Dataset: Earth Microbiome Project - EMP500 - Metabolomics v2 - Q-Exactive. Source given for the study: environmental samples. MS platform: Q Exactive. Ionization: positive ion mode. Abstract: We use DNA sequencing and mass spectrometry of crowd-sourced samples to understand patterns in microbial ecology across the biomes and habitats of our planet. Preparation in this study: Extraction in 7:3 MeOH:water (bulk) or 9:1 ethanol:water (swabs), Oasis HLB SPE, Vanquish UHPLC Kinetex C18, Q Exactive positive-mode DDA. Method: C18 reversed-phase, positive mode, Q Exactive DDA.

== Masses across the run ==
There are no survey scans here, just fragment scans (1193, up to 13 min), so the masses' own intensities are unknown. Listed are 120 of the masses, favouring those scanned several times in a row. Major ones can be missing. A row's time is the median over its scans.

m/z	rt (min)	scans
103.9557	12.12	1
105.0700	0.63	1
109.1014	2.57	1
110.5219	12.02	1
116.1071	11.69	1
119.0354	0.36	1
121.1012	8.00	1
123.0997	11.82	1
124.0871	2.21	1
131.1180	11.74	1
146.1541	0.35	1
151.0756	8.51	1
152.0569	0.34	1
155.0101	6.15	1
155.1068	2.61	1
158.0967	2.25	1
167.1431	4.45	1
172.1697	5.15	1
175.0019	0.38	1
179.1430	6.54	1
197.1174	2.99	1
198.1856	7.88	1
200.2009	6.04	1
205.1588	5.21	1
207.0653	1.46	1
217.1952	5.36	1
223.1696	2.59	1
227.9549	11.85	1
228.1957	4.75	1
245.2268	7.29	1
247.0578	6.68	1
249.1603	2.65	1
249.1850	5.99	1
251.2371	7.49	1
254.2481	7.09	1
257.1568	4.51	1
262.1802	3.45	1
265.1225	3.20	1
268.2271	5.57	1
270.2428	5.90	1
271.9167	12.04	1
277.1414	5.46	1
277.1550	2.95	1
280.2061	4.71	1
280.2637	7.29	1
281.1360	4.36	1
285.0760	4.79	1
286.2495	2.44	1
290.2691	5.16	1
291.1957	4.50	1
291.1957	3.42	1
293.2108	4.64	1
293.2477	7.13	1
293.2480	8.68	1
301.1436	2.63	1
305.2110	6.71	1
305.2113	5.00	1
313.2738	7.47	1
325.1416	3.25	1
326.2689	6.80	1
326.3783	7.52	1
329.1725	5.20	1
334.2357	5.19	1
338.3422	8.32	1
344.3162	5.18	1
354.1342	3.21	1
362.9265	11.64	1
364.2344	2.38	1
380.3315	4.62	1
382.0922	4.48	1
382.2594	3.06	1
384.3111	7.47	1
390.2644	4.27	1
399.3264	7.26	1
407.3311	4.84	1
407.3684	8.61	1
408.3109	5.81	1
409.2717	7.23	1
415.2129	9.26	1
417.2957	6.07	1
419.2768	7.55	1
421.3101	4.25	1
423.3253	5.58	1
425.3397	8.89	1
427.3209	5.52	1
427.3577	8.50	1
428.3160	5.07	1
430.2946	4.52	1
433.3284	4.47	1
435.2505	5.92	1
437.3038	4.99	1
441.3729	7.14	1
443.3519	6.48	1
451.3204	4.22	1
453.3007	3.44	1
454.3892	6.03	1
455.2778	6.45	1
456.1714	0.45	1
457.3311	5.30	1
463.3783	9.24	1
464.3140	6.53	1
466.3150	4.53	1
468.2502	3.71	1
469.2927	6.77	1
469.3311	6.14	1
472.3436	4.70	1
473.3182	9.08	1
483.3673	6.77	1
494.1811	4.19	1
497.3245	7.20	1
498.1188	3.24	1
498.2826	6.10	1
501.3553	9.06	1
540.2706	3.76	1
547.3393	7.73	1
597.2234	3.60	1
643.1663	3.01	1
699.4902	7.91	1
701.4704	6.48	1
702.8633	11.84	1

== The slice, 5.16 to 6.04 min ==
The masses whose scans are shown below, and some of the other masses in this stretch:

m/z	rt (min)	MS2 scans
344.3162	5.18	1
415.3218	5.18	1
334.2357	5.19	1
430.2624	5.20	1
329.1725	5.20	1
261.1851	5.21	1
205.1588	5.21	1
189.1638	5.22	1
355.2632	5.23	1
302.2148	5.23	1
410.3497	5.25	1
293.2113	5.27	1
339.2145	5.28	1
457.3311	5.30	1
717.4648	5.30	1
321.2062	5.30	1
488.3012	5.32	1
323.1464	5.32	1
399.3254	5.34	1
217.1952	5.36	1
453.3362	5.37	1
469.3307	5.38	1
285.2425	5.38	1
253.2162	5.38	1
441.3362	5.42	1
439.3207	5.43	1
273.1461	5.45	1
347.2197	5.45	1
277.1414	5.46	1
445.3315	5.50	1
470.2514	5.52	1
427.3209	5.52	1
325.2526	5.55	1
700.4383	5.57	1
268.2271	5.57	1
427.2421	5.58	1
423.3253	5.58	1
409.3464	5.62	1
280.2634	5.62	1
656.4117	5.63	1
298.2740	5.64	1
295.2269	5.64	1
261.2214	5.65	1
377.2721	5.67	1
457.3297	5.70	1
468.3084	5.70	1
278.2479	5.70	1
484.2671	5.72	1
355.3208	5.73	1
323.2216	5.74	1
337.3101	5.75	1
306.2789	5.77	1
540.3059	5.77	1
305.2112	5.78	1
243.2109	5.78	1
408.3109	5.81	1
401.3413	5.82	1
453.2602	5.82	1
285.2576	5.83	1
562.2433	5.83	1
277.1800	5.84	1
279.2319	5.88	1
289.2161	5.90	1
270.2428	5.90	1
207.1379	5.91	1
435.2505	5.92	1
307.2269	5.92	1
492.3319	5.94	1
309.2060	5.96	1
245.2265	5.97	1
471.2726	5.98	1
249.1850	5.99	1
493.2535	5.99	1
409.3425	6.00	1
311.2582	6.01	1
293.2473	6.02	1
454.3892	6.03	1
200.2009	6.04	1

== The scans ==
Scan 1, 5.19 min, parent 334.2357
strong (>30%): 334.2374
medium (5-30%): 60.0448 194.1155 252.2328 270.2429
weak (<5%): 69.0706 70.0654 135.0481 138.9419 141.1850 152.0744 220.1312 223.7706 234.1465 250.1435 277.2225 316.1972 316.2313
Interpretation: Composition C18H33NNaO3+; not identified further. (p = 0.96). Likely class: Carboxylic acids and derivatives. This ion alone may not settle the call.
Peak assignments: m/z 60.0448 C2H6NO+; m/z 69.0706 C5H9+; m/z 70.0654 C4H8N+; m/z 194.1155 C9H17NNaO2+ loss of C9H16O; m/z 220.1312 C11H19NNaO2+ loss of C7H14O; m/z 234.1465 C12H21NNaO2+ loss of C6H12O; m/z 252.2328 C16H30NO+ loss of C2H3NaO2; m/z 270.2429 C16H32NO2+ loss of C2HNaO; m/z 334.2374 C18H33NNaO3+ (precursor)

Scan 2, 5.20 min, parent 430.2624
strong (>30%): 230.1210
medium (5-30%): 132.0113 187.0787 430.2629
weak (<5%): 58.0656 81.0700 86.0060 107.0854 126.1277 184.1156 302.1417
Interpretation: Formula only (level 4): C22H39NO5S, [M+H]+.
Peak assignments: m/z 132.0113 C4H6NO2S+; m/z 187.0787 C9H15O2S+; m/z 230.1210 C11H20NO2S+; m/z 430.2629 C22H40NO5S+ (precursor)

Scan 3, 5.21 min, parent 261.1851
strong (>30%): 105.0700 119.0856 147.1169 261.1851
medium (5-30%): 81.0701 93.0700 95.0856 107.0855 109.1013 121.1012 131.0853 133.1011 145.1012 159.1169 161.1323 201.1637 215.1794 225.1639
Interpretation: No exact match. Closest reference: Androsterone, CC12CCC3C(CCC4CC(O)CCC43C)C1CCC2=O ([M+H]+ 291.2319), shifted by -30.0470 (-C2H6). So [M+H]+ of C17H24O2. Treat the relationship as a lead only.
Peak assignments: m/z 81.0701 C6H9+ loss of C11H16O2; m/z 93.0700 C7H9+ loss of C10H16O2; m/z 95.0856 C7H11+ loss of C10H14O2; m/z 105.0700 C8H9+ loss of C9H16O2; m/z 107.0855 C8H11+ loss of C9H14O2; m/z 109.1013 C8H13+ loss of C9H12O2; m/z 119.0856 C9H11+ loss of C8H14O2; m/z 131.0853 C10H11+ loss of C7H14O2; m/z 145.1012 C11H13+ loss of C6H12O2; m/z 147.1169 C11H15+ loss of C6H10O2; m/z 159.1169 C12H15+ loss of C5H10O2; m/z 161.1323 C12H17+ loss of C5H8O2; m/z 201.1637 C15H21+ loss of C2H4O2; m/z 215.1794 C16H23+ loss of CH2O2; m/z 225.1639 C17H21+ loss of 2 H2O; m/z 261.1851 C17H25O2+ (precursor)

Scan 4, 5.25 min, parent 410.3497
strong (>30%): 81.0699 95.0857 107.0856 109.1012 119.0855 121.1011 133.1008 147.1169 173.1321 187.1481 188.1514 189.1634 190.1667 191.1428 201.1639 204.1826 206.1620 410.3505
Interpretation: Composition C29H45O+; not identified further. The selected precursor is its M+1 isotope peak. (p = 0.91)

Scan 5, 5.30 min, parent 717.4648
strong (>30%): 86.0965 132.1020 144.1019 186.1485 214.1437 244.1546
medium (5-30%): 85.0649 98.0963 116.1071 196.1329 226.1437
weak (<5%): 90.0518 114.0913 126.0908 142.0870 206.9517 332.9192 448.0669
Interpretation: C35H65N4O11+; most likely C35H61N3O11 as [M+NH4]+. No structure assigned. (p = 0.73).
Peak assignments: m/z 85.0649 C5H9O+; m/z 86.0965 C5H12N+; m/z 98.0963 C6H12N+; m/z 114.0913 C6H12NO+; m/z 116.1071 C6H14NO+; m/z 126.0908 C7H12NO+; m/z 132.1020 C6H14NO2+; m/z 142.0870 C7H12NO2+; m/z 144.1019 C7H14NO2+; m/z 186.1485 C10H20NO2+; m/z 196.1329 C11H18NO2+; m/z 214.1437 C11H20NO3+; m/z 226.1437 C12H20NO3+; m/z 244.1546 C12H22NO4+

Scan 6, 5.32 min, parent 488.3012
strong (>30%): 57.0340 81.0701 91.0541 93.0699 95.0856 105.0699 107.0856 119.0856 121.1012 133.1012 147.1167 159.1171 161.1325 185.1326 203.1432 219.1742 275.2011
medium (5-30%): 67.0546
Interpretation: Tentative composition C28H42NO6+. This ion alone may not settle the call. (p = 0.75).
Peak assignments: m/z 57.0340 C3H5O+; m/z 67.0546 C5H7+; m/z 81.0701 C6H9+; m/z 91.0541 C7H7+; m/z 93.0699 C7H9+; m/z 95.0856 C7H11+; m/z 105.0699 C8H9+; m/z 107.0856 C8H11+; m/z 119.0856 C9H11+; m/z 147.1167 C11H15+; m/z 159.1171 C12H15+; m/z 161.1325 C12H17+; m/z 185.1326 C14H17+; m/z 203.1432 C14H19O+; m/z 219.1742 C15H23O+; m/z 275.2011 C18H27O2+

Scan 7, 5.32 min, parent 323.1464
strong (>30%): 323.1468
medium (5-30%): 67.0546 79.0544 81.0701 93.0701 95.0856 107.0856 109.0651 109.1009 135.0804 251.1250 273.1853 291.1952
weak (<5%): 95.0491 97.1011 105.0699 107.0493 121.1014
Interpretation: C15H24NaO6+; most likely C15H24O6 as [M+Na]+. No structure assigned. (p = 0.91).
Peak assignments: m/z 67.0546 C5H7+; m/z 79.0544 C6H7+; m/z 81.0701 C6H9+; m/z 93.0701 C7H9+; m/z 95.0491 C6H7O+; m/z 95.0856 C7H11+; m/z 97.1011 C7H13+; m/z 105.0699 C8H9+; m/z 107.0493 C7H7O+; m/z 107.0856 C8H11+; m/z 109.0651 C7H9O+; m/z 109.1009 C8H13+; m/z 135.0804 C9H11O+ loss of C6H13NaO5; m/z 251.1250 C12H20NaO4+ loss of C3H4O2; m/z 323.1468 C15H24NaO6+ (precursor)

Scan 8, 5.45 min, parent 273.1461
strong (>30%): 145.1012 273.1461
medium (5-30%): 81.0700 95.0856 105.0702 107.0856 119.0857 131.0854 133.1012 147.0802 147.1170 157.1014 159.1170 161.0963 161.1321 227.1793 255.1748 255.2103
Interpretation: C15H22NaO3+; most likely C15H22O3 as [M+Na]+. No structure assigned. (p = 0.73).
Peak assignments: m/z 81.0700 C6H9+ loss of C9H13NaO3; m/z 95.0856 C7H11+ loss of C8H11NaO3; m/z 105.0702 C8H9+ loss of C7H13NaO3; m/z 107.0856 C8H11+ loss of C7H11NaO3; m/z 119.0857 C9H11+ loss of C6H11NaO3; m/z 131.0854 C10H11+ loss of C5H11NaO3; m/z 145.1012 C11H13+ loss of C4H9NaO3; m/z 147.0802 C10H11O+ loss of C5H11NaO2; m/z 147.1170 C11H15+ loss of C4H7NaO3; m/z 157.1014 C12H13+; m/z 159.1170 C12H15+ loss of C3H7NaO3; m/z 161.0963 C11H13O+ loss of C4H9NaO2; m/z 161.1321 C12H17+ loss of C3H5NaO3; m/z 273.1461 C15H22NaO3+ (precursor)

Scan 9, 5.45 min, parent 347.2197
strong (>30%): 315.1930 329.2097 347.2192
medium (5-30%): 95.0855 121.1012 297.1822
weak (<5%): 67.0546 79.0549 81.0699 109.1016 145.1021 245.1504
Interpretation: Composition C19H32NaO4+; not identified further. This ion alone may not settle the call. (p = 0.98).
Peak assignments: m/z 67.0546 C5H7+; m/z 79.0549 C6H7+; m/z 81.0699 C6H9+; m/z 95.0855 C7H11+; m/z 109.1016 C8H13+; m/z 145.1021 C11H13+; m/z 245.1504 C14H22NaO2+ loss of C5H10O2; m/z 315.1930 C18H28NaO3+ loss of CH4O; m/z 329.2097 C19H30NaO3+ loss of H2O; m/z 347.2192 C19H32NaO4+ (precursor)

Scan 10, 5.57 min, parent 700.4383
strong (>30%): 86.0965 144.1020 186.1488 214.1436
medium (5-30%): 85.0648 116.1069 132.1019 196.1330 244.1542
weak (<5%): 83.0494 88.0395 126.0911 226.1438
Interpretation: Tentative composition C35H62N3O11+. (p = 0.73). Likely class: Peptidomimetics.
Peak assignments: m/z 85.0648 C5H9O+; m/z 86.0965 C5H12N+; m/z 116.1069 C6H14NO+; m/z 132.1019 C6H14NO2+; m/z 144.1020 C7H14NO2+; m/z 186.1488 C10H20NO2+; m/z 196.1330 C11H18NO2+; m/z 214.1436 C11H20NO3+; m/z 244.1542 C12H22NO4+

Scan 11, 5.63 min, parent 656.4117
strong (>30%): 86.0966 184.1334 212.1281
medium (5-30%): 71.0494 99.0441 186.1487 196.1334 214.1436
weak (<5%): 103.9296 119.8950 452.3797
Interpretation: Composition C33H58N3O10+; not identified further. (p = 0.99). Likely class: Peptidomimetics.
Peak assignments: m/z 71.0494 C4H7O+; m/z 86.0966 C5H12N+; m/z 99.0441 C5H7O2+; m/z 184.1334 C10H18NO2+; m/z 186.1487 C10H20NO2+; m/z 196.1334 C11H18NO2+; m/z 212.1281 C11H18NO3+; m/z 214.1436 C11H20NO3+

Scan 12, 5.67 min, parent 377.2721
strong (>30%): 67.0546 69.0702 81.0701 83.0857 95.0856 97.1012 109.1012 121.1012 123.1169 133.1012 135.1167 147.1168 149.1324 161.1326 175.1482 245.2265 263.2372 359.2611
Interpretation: Formula C20H40O4S ([M+H]+), rings plus double bonds: 1. No structure assigned.
Peak assignments: m/z 67.0546 C5H7+; m/z 69.0702 C5H9+; m/z 81.0701 C6H9+; m/z 83.0857 C6H11+; m/z 95.0856 C7H11+; m/z 97.1012 C7H13+; m/z 109.1012 C8H13+; m/z 123.1169 C9H15+; m/z 147.1168 C11H15+; m/z 149.1324 C11H17+; m/z 161.1326 C12H17+; m/z 175.1482 C13H19+; m/z 245.2265 C18H29+; m/z 263.2372 C18H31O+; m/z 359.2611 C20H39O3S+ loss of H2O

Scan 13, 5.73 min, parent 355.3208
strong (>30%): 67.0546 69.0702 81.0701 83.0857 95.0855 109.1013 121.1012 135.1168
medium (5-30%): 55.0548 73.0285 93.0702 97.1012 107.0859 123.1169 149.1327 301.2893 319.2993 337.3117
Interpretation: Level 3: related to FA 22:1, with +O (+15.9949 Da). Formula C22H42O3, [M+H]+. Suggests an extra oxygen (hydroxylated or oxidized form). The link is tentative.
Peak assignments: m/z 55.0548 C4H7+; m/z 67.0546 C5H7+; m/z 69.0702 C5H9+; m/z 73.0285 C3H5O2+; m/z 81.0701 C6H9+; m/z 83.0857 C6H11+; m/z 93.0702 C7H9+; m/z 95.0855 C7H11+; m/z 97.1012 C7H13+; m/z 107.0859 C8H11+; m/z 109.1013 C8H13+; m/z 123.1169 C9H15+; m/z 149.1327 C11H17+; m/z 319.2993 C22H39O+ loss of 2 H2O

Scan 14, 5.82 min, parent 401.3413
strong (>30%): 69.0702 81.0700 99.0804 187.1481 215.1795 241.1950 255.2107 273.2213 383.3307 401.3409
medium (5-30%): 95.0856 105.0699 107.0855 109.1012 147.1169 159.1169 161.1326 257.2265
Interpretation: Composition C27H45O2+; not identified further. (p = 1.00). Likely class: Steroids and steroid derivatives.
Peak assignments: m/z 69.0702 C5H9+; m/z 81.0700 C6H9+; m/z 95.0856 C7H11+; m/z 99.0804 C6H11O+; m/z 105.0699 C8H9+; m/z 107.0855 C8H11+; m/z 109.1012 C8H13+; m/z 147.1169 C11H15+; m/z 159.1169 C12H15+; m/z 161.1326 C12H17+; m/z 187.1481 C14H19+; m/z 215.1795 C16H23+ loss of C11H22O2; m/z 241.1950 C18H25+ loss of C9H20O2; m/z 255.2107 C19H27+ loss of C8H18O2; m/z 257.2265 C19H29+ loss of C8H16O2; m/z 273.2213 C19H29O+ loss of C8H16O; m/z 383.3307 C27H43O+ loss of H2O; m/z 401.3409 C27H45O2+ (precursor)

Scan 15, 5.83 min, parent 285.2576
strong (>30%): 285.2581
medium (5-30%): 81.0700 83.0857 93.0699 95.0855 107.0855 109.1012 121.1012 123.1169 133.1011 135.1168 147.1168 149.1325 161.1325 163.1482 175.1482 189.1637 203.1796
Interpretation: Composition C21H33+; not identified further. (p = 1.00). Likely class: Steroids and steroid derivatives.
Ranked candidates: pregnanediol, CC(O)C1CCC2C3CCC4CC(O)CCC4(C)C3CCC12C as [M+H-2H2O]+ 0.46; 5alpha-pregnene-3beta-ol, C=CC1CCC2C3CCC4CC(O)CCC4(C)C3CCC12C as [M+H-H2O]+ 0.04; none of these 0.50
Peak assignments: m/z 81.0700 C6H9+; m/z 83.0857 C6H11+; m/z 93.0699 C7H9+ loss of C14H24; m/z 95.0855 C7H11+ loss of C14H22; m/z 107.0855 C8H11+ loss of C13H22; m/z 109.1012 C8H13+ loss of C13H20; m/z 123.1169 C9H15+ loss of C12H18; m/z 147.1168 C11H15+ loss of C10H18; m/z 149.1325 C11H17+ loss of C10H16; m/z 161.1325 C12H17+ loss of C9H16; m/z 163.1482 C12H19+ loss of C9H14; m/z 175.1482 C13H19+ loss of C8H14; m/z 189.1637 C14H21+ loss of C7H12; m/z 203.1796 C15H23+ loss of C6H10; m/z 285.2581 C21H33+ (precursor)

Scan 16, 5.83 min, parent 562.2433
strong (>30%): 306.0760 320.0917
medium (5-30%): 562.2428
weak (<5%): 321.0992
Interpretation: Ranked ion formulas (unconfirmed): C32H36NO8+, score 0.42. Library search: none.

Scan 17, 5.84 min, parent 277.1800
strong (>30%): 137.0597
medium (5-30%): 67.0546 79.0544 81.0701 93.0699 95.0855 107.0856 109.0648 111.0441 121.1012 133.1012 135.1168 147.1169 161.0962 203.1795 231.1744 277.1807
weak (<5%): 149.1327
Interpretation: Composition C17H25O3+; not identified further. (p = 1.00).
Peak assignments: m/z 67.0546 C5H7+; m/z 79.0544 C6H7+ loss of C11H18O3; m/z 81.0701 C6H9+ loss of C11H16O3; m/z 93.0699 C7H9+ loss of C10H16O3; m/z 95.0855 C7H11+ loss of C10H14O3; m/z 107.0856 C8H11+ loss of C9H14O3; m/z 109.0648 C7H9O+ loss of C10H16O2; m/z 111.0441 C6H7O2+ loss of C11H18O; m/z 137.0597 C8H9O2+ loss of C9H16O; m/z 147.1169 C11H15+ loss of C6H10O3; m/z 149.1327 C11H17+ loss of C6H8O3; m/z 161.0962 C11H13O+ loss of C6H12O2; m/z 203.1795 C15H23+ loss of C2H2O3; m/z 231.1744 C16H23O+ loss of CH2O2; m/z 277.1807 C17H25O3+ (precursor)

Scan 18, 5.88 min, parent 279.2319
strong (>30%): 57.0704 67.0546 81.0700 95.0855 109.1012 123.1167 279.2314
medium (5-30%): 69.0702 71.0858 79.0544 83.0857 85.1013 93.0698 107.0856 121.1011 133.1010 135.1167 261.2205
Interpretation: Composition C18H31O2+; not identified further. (p = 1.00). Likely class: Fatty Acyls.
Peak assignments: m/z 57.0704 C4H9+; m/z 67.0546 C5H7+; m/z 69.0702 C5H9+; m/z 71.0858 C5H11+; m/z 79.0544 C6H7+; m/z 81.0700 C6H9+ loss of C12H22O2; m/z 83.0857 C6H11+ loss of C12H20O2; m/z 85.1013 C6H13+ loss of C12H18O2; m/z 93.0698 C7H9+ loss of C11H22O2; m/z 95.0855 C7H11+ loss of C11H20O2; m/z 107.0856 C8H11+ loss of C10H20O2; m/z 109.1012 C8H13+ loss of C10H18O2; m/z 123.1167 C9H15+ loss of C9H16O2; m/z 261.2205 C18H29O+ loss of H2O; m/z 279.2314 C18H31O2+ (precursor)

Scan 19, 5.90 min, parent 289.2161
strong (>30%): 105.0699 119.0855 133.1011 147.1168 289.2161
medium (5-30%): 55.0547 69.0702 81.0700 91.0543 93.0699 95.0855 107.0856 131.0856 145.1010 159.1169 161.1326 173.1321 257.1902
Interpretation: Composition C19H29O2+; not identified further. (p = 1.00).
Peak assignments: m/z 55.0547 C4H7+; m/z 69.0702 C5H9+; m/z 81.0700 C6H9+; m/z 91.0543 C7H7+ loss of C12H22O2; m/z 93.0699 C7H9+ loss of C12H20O2; m/z 95.0855 C7H11+ loss of C12H18O2; m/z 105.0699 C8H9+ loss of C11H20O2; m/z 107.0856 C8H11+ loss of C11H18O2; m/z 119.0855 C9H11+ loss of C10H18O2; m/z 131.0856 C10H11+ loss of C9H18O2; m/z 145.1010 C11H13+ loss of C8H16O2; m/z 147.1168 C11H15+ loss of C8H14O2; m/z 159.1169 C12H15+ loss of C7H14O2; m/z 161.1326 C12H17+ loss of C7H12O2; m/z 173.1321 C13H17+ loss of C6H12O2; m/z 257.1902 C18H25O+ loss of CH4O; m/z 289.2161 C19H29O2+ (precursor)

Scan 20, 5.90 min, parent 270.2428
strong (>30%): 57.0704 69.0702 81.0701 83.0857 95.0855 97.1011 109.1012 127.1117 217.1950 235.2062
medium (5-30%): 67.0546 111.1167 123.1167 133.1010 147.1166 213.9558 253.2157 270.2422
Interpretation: Composition C16H32NO2+; not identified further. (p = 0.99).
Peak assignments: m/z 57.0704 C4H9+; m/z 67.0546 C5H7+; m/z 69.0702 C5H9+; m/z 81.0701 C6H9+ loss of C10H23NO2; m/z 83.0857 C6H11+ loss of C10H21NO2; m/z 95.0855 C7H11+ loss of C9H21NO2; m/z 97.1011 C7H13+ loss of C9H19NO2; m/z 109.1012 C8H13+ loss of C8H19NO2; m/z 111.1167 C8H15+ loss of C8H17NO2; m/z 123.1167 C9H15+ loss of C7H17NO2; m/z 127.1117 C8H15O+ loss of C8H17NO; m/z 147.1166 C11H15+; m/z 217.1950 C16H25+ loss of 2 H2O + NH3; m/z 235.2062 C16H27O+ loss of H2O + NH3; m/z 253.2157 C16H29O2+ loss of NH3; m/z 270.2422 C16H32NO2+ (precursor)

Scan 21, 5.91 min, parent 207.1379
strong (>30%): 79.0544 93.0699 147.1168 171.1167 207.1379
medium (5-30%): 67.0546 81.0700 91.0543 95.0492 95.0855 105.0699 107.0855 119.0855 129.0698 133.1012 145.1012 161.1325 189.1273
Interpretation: Composition C13H19O2+; not identified further. (p = 1.00).
Peak assignments: m/z 67.0546 C5H7+ loss of C8H12O2; m/z 79.0544 C6H7+ loss of C7H12O2; m/z 81.0700 C6H9+ loss of C7H10O2; m/z 91.0543 C7H7+ loss of C6H12O2; m/z 93.0699 C7H9+ loss of C6H10O2; m/z 95.0492 C6H7O+ loss of C7H12O; m/z 95.0855 C7H11+ loss of C6H8O2; m/z 105.0699 C8H9+ loss of C5H10O2; m/z 107.0855 C8H11+ loss of C5H8O2; m/z 119.0855 C9H11+ loss of C4H8O2; m/z 129.0698 C10H9+; m/z 145.1012 C11H13+ loss of C2H6O2; m/z 147.1168 C11H15+ loss of C2H4O2; m/z 161.1325 C12H17+ loss of CH2O2; m/z 171.1167 C13H15+ loss of 2 H2O; m/z 189.1273 C13H17O+ loss of H2O; m/z 207.1379 C13H19O2+ (precursor)

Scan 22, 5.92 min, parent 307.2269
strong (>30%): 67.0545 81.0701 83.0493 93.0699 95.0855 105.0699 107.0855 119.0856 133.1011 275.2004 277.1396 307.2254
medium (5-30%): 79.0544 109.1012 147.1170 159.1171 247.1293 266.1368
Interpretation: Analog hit: FA 18:2;O3 | [M+H-2H2O]+ | delta +14.0157 | +CH2. That gives C19H31O3+. The formula is firmer than the structure.
Peak assignments: m/z 67.0545 C5H7+; m/z 79.0544 C6H7+; m/z 81.0701 C6H9+; m/z 93.0699 C7H9+; m/z 95.0855 C7H11+; m/z 105.0699 C8H9+; m/z 107.0855 C8H11+; m/z 109.1012 C8H13+ loss of C11H18O3; m/z 119.0856 C9H11+ loss of C10H20O3; m/z 147.1170 C11H15+ loss of C8H16O3; m/z 159.1171 C12H15+ loss of C7H16O3; m/z 275.2004 C18H27O2+ loss of CH4O; m/z 307.2254 C19H31O3+ (precursor)

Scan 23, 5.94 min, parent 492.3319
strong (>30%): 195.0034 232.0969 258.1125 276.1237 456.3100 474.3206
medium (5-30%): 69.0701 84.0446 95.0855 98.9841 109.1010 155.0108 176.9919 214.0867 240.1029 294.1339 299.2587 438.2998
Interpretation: Composition C28H46NO6+; not identified further. (p = 1.00). Likely class: Prenol lipids.
Peak assignments: m/z 69.0701 C5H9+; m/z 84.0446 C4H6NO+; m/z 95.0855 C7H11+; m/z 109.1010 C8H13+; m/z 214.0867 C13H12NO2+; m/z 232.0969 C13H14NO3+; m/z 240.1029 C15H14NO2+; m/z 258.1125 C15H16NO3+; m/z 276.1237 C15H18NO4+; m/z 294.1339 C15H20NO5+ loss of C13H26O; m/z 299.2587 C18H35O3+ loss of C10H11NO3; m/z 438.2998 C28H40NO3+ loss of 3 H2O; m/z 456.3100 C28H42NO4+ loss of 2 H2O; m/z 474.3206 C28H44NO5+ loss of H2O

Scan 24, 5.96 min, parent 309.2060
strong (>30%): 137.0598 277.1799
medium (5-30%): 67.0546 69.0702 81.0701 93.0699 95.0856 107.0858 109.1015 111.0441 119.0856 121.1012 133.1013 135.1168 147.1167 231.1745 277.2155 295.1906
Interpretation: C18H29O4+; most likely C18H28O4 as [M+H]+. No structure assigned. (p = 0.77).
Peak assignments: m/z 67.0546 C5H7+; m/z 69.0702 C5H9+; m/z 81.0701 C6H9+; m/z 93.0699 C7H9+; m/z 95.0856 C7H11+; m/z 107.0858 C8H11+; m/z 109.1015 C8H13+; m/z 111.0441 C6H7O2+ loss of C12H22O2; m/z 119.0856 C9H11+ loss of C9H18O4; m/z 137.0598 C8H9O2+ loss of C10H20O2; m/z 147.1167 C11H15+ loss of C7H14O4; m/z 231.1745 C16H23O+ loss of C2H6O3; m/z 277.1799 C17H25O3+ loss of CH4O; m/z 295.1906 C17H27O4+ loss of CH2

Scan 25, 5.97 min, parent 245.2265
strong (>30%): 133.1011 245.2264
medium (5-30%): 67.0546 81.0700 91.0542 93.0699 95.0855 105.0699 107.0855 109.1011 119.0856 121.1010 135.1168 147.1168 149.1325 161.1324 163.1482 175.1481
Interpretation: Composition C18H29+; not identified further. (p = 1.00).
Peak assignments: m/z 67.0546 C5H7+ loss of C13H22; m/z 81.0700 C6H9+ loss of C12H20; m/z 91.0542 C7H7+ loss of C11H22; m/z 93.0699 C7H9+ loss of C11H20; m/z 95.0855 C7H11+ loss of C11H18; m/z 105.0699 C8H9+ loss of C10H20; m/z 107.0855 C8H11+ loss of C10H18; m/z 109.1011 C8H13+ loss of C10H16; m/z 119.0856 C9H11+ loss of C9H18; m/z 147.1168 C11H15+ loss of C7H14; m/z 149.1325 C11H17+ loss of C7H12; m/z 161.1324 C12H17+ loss of C6H12; m/z 163.1482 C12H19+ loss of C6H10; m/z 175.1481 C13H19+ loss of C5H10; m/z 245.2264 C18H29+ (precursor)

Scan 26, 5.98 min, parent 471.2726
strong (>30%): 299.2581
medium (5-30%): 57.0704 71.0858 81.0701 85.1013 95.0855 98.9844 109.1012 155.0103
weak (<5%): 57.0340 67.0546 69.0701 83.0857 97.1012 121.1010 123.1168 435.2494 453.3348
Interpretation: Lipid LPG 15:0 (C21H43O9P, [M+H]+); chains and positions are not fixed. (p = 0.93).
Peak assignments: m/z 57.0704 C4H9+; m/z 69.0701 C5H9+; m/z 71.0858 C5H11+; m/z 81.0701 C6H9+; m/z 83.0857 C6H11+; m/z 85.1013 C6H13+; m/z 95.0855 C7H11+; m/z 98.9844 H4O4P+; m/z 109.1012 C8H13+; m/z 155.0103 C3H8O5P+; m/z 299.2581 C18H35O3+ loss of C3H9O6P

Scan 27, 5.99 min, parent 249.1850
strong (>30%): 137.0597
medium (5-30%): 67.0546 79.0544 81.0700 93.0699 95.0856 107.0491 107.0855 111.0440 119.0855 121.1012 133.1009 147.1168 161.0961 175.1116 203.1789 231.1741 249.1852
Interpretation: Composition C16H25O2+; not identified further. (p = 0.99).
Peak assignments: m/z 67.0546 C5H7+ loss of C11H18O2; m/z 79.0544 C6H7+ loss of C10H18O2; m/z 81.0700 C6H9+ loss of C10H16O2; m/z 93.0699 C7H9+ loss of C9H16O2; m/z 95.0856 C7H11+ loss of C9H14O2; m/z 107.0491 C7H7O+ loss of C9H18O; m/z 107.0855 C8H11+ loss of C8H14O2; m/z 111.0440 C6H7O2+ loss of C10H18; m/z 119.0855 C9H11+ loss of C7H14O2; m/z 137.0597 C8H9O2+ loss of C8H16; m/z 147.1168 C11H15+ loss of C5H10O2; m/z 161.0961 C11H13O+ loss of C5H12O; m/z 175.1116 C12H15O+ loss of C4H10O; m/z 203.1789 C15H23+ loss of CH2O2; m/z 231.1741 C16H23O+ loss of H2O; m/z 249.1852 C16H25O2+ (precursor)

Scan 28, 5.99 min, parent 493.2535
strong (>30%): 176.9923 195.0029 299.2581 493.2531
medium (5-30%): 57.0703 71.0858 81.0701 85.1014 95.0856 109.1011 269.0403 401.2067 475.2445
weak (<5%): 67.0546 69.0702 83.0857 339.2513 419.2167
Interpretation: Appears at about the same time as scan 26, and together they fit one molecule, C21H43O9P, as [M+H]+ there and [M+Na]+ here. Lipid LPG 15:0 (C21H43O9P, [M+Na]+); chains and positions are not fixed. (p = 0.92).
Peak assignments: m/z 57.0703 C4H9+; m/z 69.0702 C5H9+; m/z 71.0858 C5H11+; m/z 81.0701 C6H9+; m/z 83.0857 C6H11+; m/z 85.1014 C6H13+; m/z 95.0856 C7H11+; m/z 109.1011 C8H13+; m/z 176.9923 C3H7NaO5P+; m/z 195.0029 C3H9NaO6P+; m/z 269.0403 C6H15NaO8P+; m/z 299.2581 C18H35O3+ loss of C3H8NaO6P; m/z 339.2513 C18H36NaO4+ loss of C3H7O5P; m/z 401.2067 C18H35NaO6P+ loss of C3H8O3; m/z 475.2445 C21H41NaO8P+ loss of H2O; m/z 493.2531 C21H43NaO9P+ (precursor)

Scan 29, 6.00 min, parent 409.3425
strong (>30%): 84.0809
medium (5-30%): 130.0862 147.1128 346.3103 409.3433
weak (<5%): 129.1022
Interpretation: C24H45N2O3+; most likely C24H44N2O3 as [M+H]+. No structure assigned. (p = 0.99). Likely class: Carboxylic acids and derivatives.
Peak assignments: m/z 84.0809 C5H10N+; m/z 130.0862 C6H12NO2+; m/z 147.1128 C6H15N2O2+; m/z 346.3103 C23H40NO+ loss of CH5NO2; m/z 409.3433 C24H45N2O3+ (precursor)

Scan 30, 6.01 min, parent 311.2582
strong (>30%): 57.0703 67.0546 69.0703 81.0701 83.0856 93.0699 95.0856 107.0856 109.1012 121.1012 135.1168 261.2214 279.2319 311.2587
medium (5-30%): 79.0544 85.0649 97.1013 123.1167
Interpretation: Composition C19H35O3+; not identified further. (p = 1.00). Likely class: Fatty Acyls.
Peak assignments: m/z 57.0703 C4H9+; m/z 67.0546 C5H7+; m/z 69.0703 C5H9+; m/z 79.0544 C6H7+; m/z 81.0701 C6H9+; m/z 83.0856 C6H11+; m/z 85.0649 C5H9O+; m/z 93.0699 C7H9+; m/z 95.0856 C7H11+; m/z 97.1013 C7H13+; m/z 107.0856 C8H11+; m/z 109.1012 C8H13+; m/z 123.1167 C9H15+ loss of C10H20O3; m/z 261.2214 C18H29O+; m/z 279.2319 C18H31O2+ loss of CH4O; m/z 311.2587 C19H35O3+ (precursor)

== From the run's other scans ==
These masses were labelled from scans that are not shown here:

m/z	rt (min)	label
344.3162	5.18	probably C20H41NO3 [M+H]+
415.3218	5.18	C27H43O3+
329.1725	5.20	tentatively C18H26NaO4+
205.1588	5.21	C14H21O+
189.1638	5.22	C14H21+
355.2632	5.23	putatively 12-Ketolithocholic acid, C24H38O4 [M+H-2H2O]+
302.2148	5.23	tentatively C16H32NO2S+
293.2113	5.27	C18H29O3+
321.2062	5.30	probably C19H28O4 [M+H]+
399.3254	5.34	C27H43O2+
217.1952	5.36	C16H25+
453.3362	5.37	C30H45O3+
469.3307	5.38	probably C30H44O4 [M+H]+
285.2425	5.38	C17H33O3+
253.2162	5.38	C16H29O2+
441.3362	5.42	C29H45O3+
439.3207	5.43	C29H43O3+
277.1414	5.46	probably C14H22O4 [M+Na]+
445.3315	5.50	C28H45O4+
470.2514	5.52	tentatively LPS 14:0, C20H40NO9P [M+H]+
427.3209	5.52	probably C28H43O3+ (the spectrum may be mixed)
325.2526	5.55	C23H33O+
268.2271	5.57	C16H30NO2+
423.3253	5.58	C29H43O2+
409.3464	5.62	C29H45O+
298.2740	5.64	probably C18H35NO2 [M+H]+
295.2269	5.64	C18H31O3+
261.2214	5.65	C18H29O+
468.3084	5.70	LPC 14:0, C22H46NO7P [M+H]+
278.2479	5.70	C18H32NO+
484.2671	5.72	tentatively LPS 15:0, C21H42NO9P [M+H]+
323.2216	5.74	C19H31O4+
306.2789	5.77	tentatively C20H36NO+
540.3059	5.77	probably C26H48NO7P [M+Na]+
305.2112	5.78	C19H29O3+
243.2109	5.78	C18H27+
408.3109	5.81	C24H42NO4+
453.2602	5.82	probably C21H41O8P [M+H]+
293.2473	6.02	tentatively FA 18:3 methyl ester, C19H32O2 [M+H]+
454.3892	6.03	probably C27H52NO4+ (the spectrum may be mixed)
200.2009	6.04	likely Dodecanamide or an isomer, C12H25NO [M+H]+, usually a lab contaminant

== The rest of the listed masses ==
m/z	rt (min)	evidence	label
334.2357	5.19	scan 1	probably C18H33NNaO3+
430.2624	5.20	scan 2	probably C22H39NO5S [M+H]+
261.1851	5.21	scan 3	probably C17H24O2 [M+H]+
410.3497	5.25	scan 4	perhaps an isotope peak of C29H45O+
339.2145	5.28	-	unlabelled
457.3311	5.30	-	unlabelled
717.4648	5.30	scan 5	probably C35H61N3O11 [M+NH4]+
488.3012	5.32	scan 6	tentatively C28H42NO6+
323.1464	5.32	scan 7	probably C15H24O6 [M+Na]+
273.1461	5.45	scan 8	probably C15H22O3 [M+Na]+
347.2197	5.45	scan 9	probably C19H32NaO4+
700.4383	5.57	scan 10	tentatively C35H62N3O11+
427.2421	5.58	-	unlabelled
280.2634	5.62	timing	probably [M+H-H2O]+ of the molecule that gives 298.2740 (C18H35NO2)
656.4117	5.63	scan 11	C33H58N3O10+
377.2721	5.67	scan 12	probably C20H40O4S [M+H]+
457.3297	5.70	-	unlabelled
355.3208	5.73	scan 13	probably C22H42O3 [M+H]+
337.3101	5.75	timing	probably [M+H-H2O]+ of the molecule that gives 355.3208 (C22H42O3)
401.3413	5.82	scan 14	C27H45O2+
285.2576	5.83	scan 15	C21H33+
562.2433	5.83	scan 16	unlabelled
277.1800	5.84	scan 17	C17H25O3+
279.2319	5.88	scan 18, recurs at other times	C18H31O2+ (perhaps background, or a peak's tail)
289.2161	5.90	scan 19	C19H29O2+
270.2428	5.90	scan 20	C16H32NO2+
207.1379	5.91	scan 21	C13H19O2+
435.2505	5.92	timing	probably [M+H-2H2O]+ of the molecule that gives 471.2726 (LPG 15:0)
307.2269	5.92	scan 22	C19H31O3+
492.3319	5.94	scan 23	C28H46NO6+
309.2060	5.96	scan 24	probably C18H28O4 [M+H]+
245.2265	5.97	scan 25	C18H29+
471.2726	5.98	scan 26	LPG 15:0, C21H43O9P [M+H]+
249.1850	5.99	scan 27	C16H25O2+
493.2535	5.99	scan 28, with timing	probably [M+Na]+ of the molecule that gives 471.2726 (LPG 15:0)
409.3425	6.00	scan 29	probably C24H44N2O3 [M+H]+
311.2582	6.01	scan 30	C19H35O3+

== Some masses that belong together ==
- At 5.64 min, 2 masses probably come from one molecule, C18H35NO2: 298.2740 [M+H]+ and 280.2634 [M+H-H2O]+.
- At 5.73 min, 2 masses probably come from one molecule, C22H42O3: 355.3208 [M+H]+ and 337.3101 [M+H-H2O]+.
- At 5.98 min, 3 masses probably come from one molecule, LPG 15:0 (C21H43O9P): 471.2726 [M+H]+, 493.2535 [M+Na]+ and 435.2505 [M+H-2H2O]+.